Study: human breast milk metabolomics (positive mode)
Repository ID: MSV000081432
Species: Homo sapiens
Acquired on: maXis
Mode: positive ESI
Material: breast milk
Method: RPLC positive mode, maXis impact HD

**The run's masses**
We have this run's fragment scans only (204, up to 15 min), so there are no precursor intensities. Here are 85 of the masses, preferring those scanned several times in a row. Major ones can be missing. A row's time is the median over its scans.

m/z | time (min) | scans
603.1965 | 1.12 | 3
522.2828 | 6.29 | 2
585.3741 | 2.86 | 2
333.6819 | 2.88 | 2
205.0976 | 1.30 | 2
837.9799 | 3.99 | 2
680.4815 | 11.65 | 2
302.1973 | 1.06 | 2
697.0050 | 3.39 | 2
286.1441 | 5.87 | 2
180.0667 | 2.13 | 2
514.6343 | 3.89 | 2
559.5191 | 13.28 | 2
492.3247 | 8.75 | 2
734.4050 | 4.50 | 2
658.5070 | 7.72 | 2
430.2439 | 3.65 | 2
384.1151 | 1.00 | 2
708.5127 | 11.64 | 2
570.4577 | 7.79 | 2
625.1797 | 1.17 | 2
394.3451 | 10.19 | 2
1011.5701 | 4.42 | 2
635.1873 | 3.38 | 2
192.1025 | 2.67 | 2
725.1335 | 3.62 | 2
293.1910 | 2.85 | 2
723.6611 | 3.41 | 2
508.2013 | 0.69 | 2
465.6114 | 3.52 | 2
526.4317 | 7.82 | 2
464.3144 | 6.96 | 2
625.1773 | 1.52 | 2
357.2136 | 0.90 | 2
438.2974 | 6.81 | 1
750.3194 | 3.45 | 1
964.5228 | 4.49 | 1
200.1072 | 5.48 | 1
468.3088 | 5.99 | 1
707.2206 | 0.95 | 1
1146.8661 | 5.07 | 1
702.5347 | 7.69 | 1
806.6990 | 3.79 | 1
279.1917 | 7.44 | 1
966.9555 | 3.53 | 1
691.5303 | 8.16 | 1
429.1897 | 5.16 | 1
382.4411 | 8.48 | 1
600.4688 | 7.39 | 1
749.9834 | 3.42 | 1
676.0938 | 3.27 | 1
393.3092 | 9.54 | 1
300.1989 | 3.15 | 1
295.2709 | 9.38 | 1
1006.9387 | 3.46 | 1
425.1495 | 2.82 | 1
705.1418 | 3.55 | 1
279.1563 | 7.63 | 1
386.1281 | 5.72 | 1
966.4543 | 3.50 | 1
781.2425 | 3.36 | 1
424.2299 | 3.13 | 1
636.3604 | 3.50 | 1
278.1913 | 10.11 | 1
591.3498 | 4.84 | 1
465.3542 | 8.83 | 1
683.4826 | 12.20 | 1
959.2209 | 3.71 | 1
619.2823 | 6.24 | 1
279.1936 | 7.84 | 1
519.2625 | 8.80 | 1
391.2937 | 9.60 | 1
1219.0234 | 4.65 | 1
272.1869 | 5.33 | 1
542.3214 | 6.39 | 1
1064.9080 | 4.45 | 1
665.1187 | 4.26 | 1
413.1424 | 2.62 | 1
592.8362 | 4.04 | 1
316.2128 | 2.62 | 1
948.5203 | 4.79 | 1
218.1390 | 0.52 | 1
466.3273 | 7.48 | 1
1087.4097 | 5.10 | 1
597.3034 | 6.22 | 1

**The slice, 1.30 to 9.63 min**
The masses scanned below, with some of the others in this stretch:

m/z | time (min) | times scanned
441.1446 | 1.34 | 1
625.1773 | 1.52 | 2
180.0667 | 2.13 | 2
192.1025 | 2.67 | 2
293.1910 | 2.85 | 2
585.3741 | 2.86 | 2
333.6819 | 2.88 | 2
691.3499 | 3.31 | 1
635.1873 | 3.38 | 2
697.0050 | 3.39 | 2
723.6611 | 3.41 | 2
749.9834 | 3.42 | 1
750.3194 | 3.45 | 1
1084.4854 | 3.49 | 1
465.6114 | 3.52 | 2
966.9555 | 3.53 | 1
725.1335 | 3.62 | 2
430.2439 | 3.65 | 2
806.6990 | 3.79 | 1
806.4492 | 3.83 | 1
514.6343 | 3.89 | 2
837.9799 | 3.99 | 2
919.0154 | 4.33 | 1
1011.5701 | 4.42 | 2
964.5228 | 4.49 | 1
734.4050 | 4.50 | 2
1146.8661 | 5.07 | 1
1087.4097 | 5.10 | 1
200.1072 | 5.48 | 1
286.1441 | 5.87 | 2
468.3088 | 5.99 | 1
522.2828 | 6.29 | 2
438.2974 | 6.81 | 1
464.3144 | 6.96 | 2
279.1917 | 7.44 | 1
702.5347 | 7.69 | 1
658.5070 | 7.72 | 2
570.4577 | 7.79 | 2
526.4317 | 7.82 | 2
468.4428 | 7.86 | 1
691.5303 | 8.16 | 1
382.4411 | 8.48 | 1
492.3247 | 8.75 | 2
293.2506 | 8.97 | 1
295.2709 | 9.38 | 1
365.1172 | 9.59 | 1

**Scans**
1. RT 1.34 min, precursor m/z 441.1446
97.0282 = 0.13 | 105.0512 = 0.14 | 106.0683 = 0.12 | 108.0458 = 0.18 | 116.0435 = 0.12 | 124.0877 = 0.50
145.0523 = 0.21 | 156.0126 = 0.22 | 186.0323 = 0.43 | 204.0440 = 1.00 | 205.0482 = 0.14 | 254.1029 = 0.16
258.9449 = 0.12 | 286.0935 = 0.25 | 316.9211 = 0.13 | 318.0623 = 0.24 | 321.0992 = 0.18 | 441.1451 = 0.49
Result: Best ion formula, uncertain: C18H25N4O7S+.
Annotated peaks:
97.0282 C5H5O2+
106.0683 C4H12NS+
108.0458 C6H6NO+
124.0877 C6H10N3+
145.0523 C7H5N4+
186.0323 C6H8N3O2S+
441.1451 precursor
Candidates for C18H24N4O7S [M+H]+, with the chance of each:
Cc1cc(C)nc(NS(=O)(=O)c2ccc(NC3OC(CO)C(O)C(O)C3O)cc2)n1 0.20
something else 0.80

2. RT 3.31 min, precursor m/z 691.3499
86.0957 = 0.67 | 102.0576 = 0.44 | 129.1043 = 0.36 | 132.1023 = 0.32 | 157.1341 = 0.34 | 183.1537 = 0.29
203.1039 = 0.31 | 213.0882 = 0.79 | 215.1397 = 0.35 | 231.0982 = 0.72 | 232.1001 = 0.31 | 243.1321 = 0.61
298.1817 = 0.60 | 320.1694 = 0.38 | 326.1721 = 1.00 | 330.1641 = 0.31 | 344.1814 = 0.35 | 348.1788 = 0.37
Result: Low-mass fragments fit 86.0957 C5H12N+. Commonly read as 86.0957 (leucine or isoleucine immonium), though other structures fit.

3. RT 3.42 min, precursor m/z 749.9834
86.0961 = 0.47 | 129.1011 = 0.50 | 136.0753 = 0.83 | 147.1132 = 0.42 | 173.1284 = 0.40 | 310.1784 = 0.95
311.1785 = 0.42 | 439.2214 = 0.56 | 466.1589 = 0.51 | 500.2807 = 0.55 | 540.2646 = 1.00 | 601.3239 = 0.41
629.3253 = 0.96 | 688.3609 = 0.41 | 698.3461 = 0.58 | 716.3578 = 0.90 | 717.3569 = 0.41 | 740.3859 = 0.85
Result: Low-mass fragments fit 86.0961 C5H12N+. Commonly read as 86.0961 (leucine or isoleucine immonium), though other structures fit.

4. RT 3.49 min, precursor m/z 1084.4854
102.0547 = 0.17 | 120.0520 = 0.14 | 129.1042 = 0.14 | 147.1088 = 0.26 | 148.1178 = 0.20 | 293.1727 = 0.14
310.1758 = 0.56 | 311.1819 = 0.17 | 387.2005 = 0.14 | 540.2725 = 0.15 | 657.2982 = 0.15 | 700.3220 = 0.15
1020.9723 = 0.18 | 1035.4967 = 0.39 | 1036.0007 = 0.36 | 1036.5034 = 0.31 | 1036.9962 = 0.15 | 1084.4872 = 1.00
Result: Low-mass fragments fit 129.1042 C6H13N2O+, 102.0547 C4H8NO2+.

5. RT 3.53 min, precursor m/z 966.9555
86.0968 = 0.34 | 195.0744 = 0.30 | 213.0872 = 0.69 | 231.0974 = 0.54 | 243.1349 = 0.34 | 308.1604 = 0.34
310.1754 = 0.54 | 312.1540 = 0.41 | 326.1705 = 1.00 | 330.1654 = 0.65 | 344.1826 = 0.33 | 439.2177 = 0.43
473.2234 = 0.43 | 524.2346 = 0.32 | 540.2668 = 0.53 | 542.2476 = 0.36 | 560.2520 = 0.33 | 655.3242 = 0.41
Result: Low-mass fragments fit 86.0968 C5H12N+. Commonly read as 86.0968 (leucine or isoleucine immonium), though other structures fit.

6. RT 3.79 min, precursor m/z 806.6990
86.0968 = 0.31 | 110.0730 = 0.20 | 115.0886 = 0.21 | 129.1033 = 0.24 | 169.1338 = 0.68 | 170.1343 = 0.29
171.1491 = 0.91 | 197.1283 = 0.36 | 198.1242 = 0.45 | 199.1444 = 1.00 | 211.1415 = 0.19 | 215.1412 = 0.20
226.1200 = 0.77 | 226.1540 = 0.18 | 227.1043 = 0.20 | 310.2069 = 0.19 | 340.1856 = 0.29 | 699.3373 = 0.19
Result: Low-mass fragments fit 86.0968 C5H12N+. Commonly read as 86.0968 (leucine or isoleucine immonium), though other structures fit.

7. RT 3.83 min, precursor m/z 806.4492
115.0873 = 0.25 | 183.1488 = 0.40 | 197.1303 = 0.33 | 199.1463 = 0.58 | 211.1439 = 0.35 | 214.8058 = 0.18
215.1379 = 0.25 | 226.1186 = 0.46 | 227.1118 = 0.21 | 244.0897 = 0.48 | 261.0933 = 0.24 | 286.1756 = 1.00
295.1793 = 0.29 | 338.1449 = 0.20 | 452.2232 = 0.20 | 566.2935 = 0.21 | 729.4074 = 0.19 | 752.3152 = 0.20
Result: Low-mass fragments fit 115.0873 C5H11N2O+.

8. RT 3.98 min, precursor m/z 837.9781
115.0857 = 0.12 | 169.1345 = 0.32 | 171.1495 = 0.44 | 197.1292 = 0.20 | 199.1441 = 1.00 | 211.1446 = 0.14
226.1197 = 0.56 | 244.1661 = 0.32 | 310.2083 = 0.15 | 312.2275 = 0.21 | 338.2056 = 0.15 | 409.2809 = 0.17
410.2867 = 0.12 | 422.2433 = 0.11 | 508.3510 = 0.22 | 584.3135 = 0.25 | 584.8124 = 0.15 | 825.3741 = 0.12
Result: Low-mass fragments fit 115.0857 C5H11N2O+.

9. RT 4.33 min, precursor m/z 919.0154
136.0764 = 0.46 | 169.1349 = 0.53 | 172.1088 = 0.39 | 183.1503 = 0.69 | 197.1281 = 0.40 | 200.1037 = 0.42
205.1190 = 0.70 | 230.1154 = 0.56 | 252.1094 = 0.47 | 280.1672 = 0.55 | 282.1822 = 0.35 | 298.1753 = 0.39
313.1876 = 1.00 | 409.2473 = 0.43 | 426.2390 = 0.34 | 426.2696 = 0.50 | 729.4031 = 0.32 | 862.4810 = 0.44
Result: Not annotated.

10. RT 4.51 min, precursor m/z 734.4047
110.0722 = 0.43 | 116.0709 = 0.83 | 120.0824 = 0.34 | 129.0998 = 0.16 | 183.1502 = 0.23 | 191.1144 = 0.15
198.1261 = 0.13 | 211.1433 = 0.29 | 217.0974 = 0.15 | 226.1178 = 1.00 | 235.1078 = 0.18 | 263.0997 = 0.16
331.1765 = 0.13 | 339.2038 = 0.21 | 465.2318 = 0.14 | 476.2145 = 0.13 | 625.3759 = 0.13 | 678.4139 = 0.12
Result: Low-mass fragments fit 116.0709 C5H10NO2+.

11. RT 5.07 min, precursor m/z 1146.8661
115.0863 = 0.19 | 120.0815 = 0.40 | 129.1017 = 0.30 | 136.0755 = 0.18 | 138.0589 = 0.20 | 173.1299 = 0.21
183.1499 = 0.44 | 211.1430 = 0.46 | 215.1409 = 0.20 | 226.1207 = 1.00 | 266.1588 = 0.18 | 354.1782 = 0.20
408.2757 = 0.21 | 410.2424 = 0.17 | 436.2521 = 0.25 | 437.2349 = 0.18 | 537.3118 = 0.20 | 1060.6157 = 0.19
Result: Low-mass fragments fit 120.0815 C8H10N+, 115.0863 C5H11N2O+. Commonly read as 120.0815 (phenylalanine immonium), though other structures fit.

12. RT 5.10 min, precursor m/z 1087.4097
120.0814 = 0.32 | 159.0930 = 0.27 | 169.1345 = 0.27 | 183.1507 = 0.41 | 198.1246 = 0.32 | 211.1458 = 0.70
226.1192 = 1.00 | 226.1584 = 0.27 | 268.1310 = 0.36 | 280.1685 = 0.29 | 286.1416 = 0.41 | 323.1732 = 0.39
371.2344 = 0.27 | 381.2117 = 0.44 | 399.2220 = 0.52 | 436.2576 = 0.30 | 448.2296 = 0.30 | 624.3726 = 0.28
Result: Low-mass fragments fit 120.0814 C8H10N+. Commonly read as 120.0814 (phenylalanine immonium), though other structures fit.

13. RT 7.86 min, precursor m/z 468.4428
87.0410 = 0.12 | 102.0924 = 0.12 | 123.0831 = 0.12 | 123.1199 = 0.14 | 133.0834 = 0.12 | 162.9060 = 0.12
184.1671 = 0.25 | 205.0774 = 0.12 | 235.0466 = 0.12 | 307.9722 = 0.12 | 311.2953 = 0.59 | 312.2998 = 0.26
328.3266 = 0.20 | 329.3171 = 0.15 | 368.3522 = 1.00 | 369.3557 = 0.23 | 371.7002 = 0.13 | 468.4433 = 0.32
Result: Best ion formula, uncertain: C29H58NO3+. Some main peaks are unassigned, so the spectrum may be mixed.

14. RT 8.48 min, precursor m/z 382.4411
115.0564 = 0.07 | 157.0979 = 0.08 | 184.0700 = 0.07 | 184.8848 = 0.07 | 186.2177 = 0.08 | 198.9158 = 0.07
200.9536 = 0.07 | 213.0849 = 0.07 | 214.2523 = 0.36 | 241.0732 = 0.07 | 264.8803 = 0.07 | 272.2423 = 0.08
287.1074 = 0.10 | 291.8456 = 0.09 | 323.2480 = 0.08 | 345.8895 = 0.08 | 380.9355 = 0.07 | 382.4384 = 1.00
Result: Best ion formula, uncertain: C26H56N+.

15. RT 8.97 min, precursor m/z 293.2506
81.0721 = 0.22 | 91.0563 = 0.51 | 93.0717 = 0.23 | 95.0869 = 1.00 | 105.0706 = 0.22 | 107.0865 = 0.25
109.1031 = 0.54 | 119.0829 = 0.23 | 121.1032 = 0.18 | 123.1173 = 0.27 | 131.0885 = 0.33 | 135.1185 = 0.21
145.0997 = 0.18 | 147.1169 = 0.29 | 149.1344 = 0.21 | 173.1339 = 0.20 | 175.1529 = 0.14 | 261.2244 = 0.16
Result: Ion C19H33O2+, likely [M+H]+ of C19H32O2; structure open. Some main peaks are unassigned, so the spectrum may be mixed.

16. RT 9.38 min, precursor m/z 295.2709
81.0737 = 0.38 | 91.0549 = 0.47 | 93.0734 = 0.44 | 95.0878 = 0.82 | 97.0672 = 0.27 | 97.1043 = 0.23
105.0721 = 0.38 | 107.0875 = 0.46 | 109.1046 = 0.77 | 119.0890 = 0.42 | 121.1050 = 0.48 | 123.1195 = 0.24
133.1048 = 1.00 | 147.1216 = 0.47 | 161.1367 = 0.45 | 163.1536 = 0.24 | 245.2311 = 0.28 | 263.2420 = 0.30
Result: Low-mass fragments fit 91.0549 C7H7+. Commonly read as 91.0549 (benzyl or tropylium), though other structures fit.

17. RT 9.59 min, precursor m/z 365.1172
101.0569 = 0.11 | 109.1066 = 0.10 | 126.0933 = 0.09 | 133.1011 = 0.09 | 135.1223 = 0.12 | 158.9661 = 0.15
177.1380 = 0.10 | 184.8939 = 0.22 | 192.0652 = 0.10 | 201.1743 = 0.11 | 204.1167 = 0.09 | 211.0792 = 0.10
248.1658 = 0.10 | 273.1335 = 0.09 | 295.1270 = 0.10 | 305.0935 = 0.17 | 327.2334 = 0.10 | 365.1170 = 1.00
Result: Precursor loses C2H4O2 to 305.0935. Low-mass fragments fit 126.0933 C7H12NO+.

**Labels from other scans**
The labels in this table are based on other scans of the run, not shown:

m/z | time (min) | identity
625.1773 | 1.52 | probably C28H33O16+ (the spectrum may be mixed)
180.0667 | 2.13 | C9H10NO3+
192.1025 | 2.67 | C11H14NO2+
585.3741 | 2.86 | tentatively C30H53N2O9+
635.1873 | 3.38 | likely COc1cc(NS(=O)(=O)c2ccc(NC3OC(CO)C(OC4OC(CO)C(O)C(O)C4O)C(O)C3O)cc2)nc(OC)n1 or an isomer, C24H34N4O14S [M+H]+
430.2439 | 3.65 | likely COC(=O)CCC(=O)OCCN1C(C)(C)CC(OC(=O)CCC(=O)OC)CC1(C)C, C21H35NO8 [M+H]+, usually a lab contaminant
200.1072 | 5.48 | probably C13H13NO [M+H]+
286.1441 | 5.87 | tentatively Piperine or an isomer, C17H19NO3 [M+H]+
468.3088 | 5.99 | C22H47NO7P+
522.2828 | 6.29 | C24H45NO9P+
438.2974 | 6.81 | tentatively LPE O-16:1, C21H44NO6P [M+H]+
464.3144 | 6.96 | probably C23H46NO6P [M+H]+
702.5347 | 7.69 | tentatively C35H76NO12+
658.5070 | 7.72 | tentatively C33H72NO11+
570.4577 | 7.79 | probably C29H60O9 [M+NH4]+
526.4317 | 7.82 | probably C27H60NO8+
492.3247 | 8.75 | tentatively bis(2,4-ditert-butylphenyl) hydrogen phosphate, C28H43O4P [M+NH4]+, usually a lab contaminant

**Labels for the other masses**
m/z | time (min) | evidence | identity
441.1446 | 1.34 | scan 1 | tentatively C18H25N4O7S+
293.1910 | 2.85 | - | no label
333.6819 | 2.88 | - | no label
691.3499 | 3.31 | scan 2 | no label
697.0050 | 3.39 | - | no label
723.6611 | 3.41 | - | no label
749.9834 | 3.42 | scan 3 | no label
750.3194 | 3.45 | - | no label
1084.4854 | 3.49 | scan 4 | no label
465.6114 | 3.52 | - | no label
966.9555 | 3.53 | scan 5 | no label
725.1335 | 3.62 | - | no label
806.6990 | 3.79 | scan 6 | no label
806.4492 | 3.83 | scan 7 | no label
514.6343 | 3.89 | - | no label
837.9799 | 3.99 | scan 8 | no label
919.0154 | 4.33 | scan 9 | no label
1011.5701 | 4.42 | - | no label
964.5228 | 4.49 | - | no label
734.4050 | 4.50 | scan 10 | no label
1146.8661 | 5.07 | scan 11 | no label
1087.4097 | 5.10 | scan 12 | no label
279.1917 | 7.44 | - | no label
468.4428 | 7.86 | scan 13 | tentatively C29H58NO3+ (the spectrum may be mixed)
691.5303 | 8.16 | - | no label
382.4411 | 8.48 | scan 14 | tentatively C26H56N+
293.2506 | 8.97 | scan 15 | probably C19H32O2 [M+H]+ (the spectrum may be mixed)
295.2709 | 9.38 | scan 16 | no label
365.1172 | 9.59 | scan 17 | no label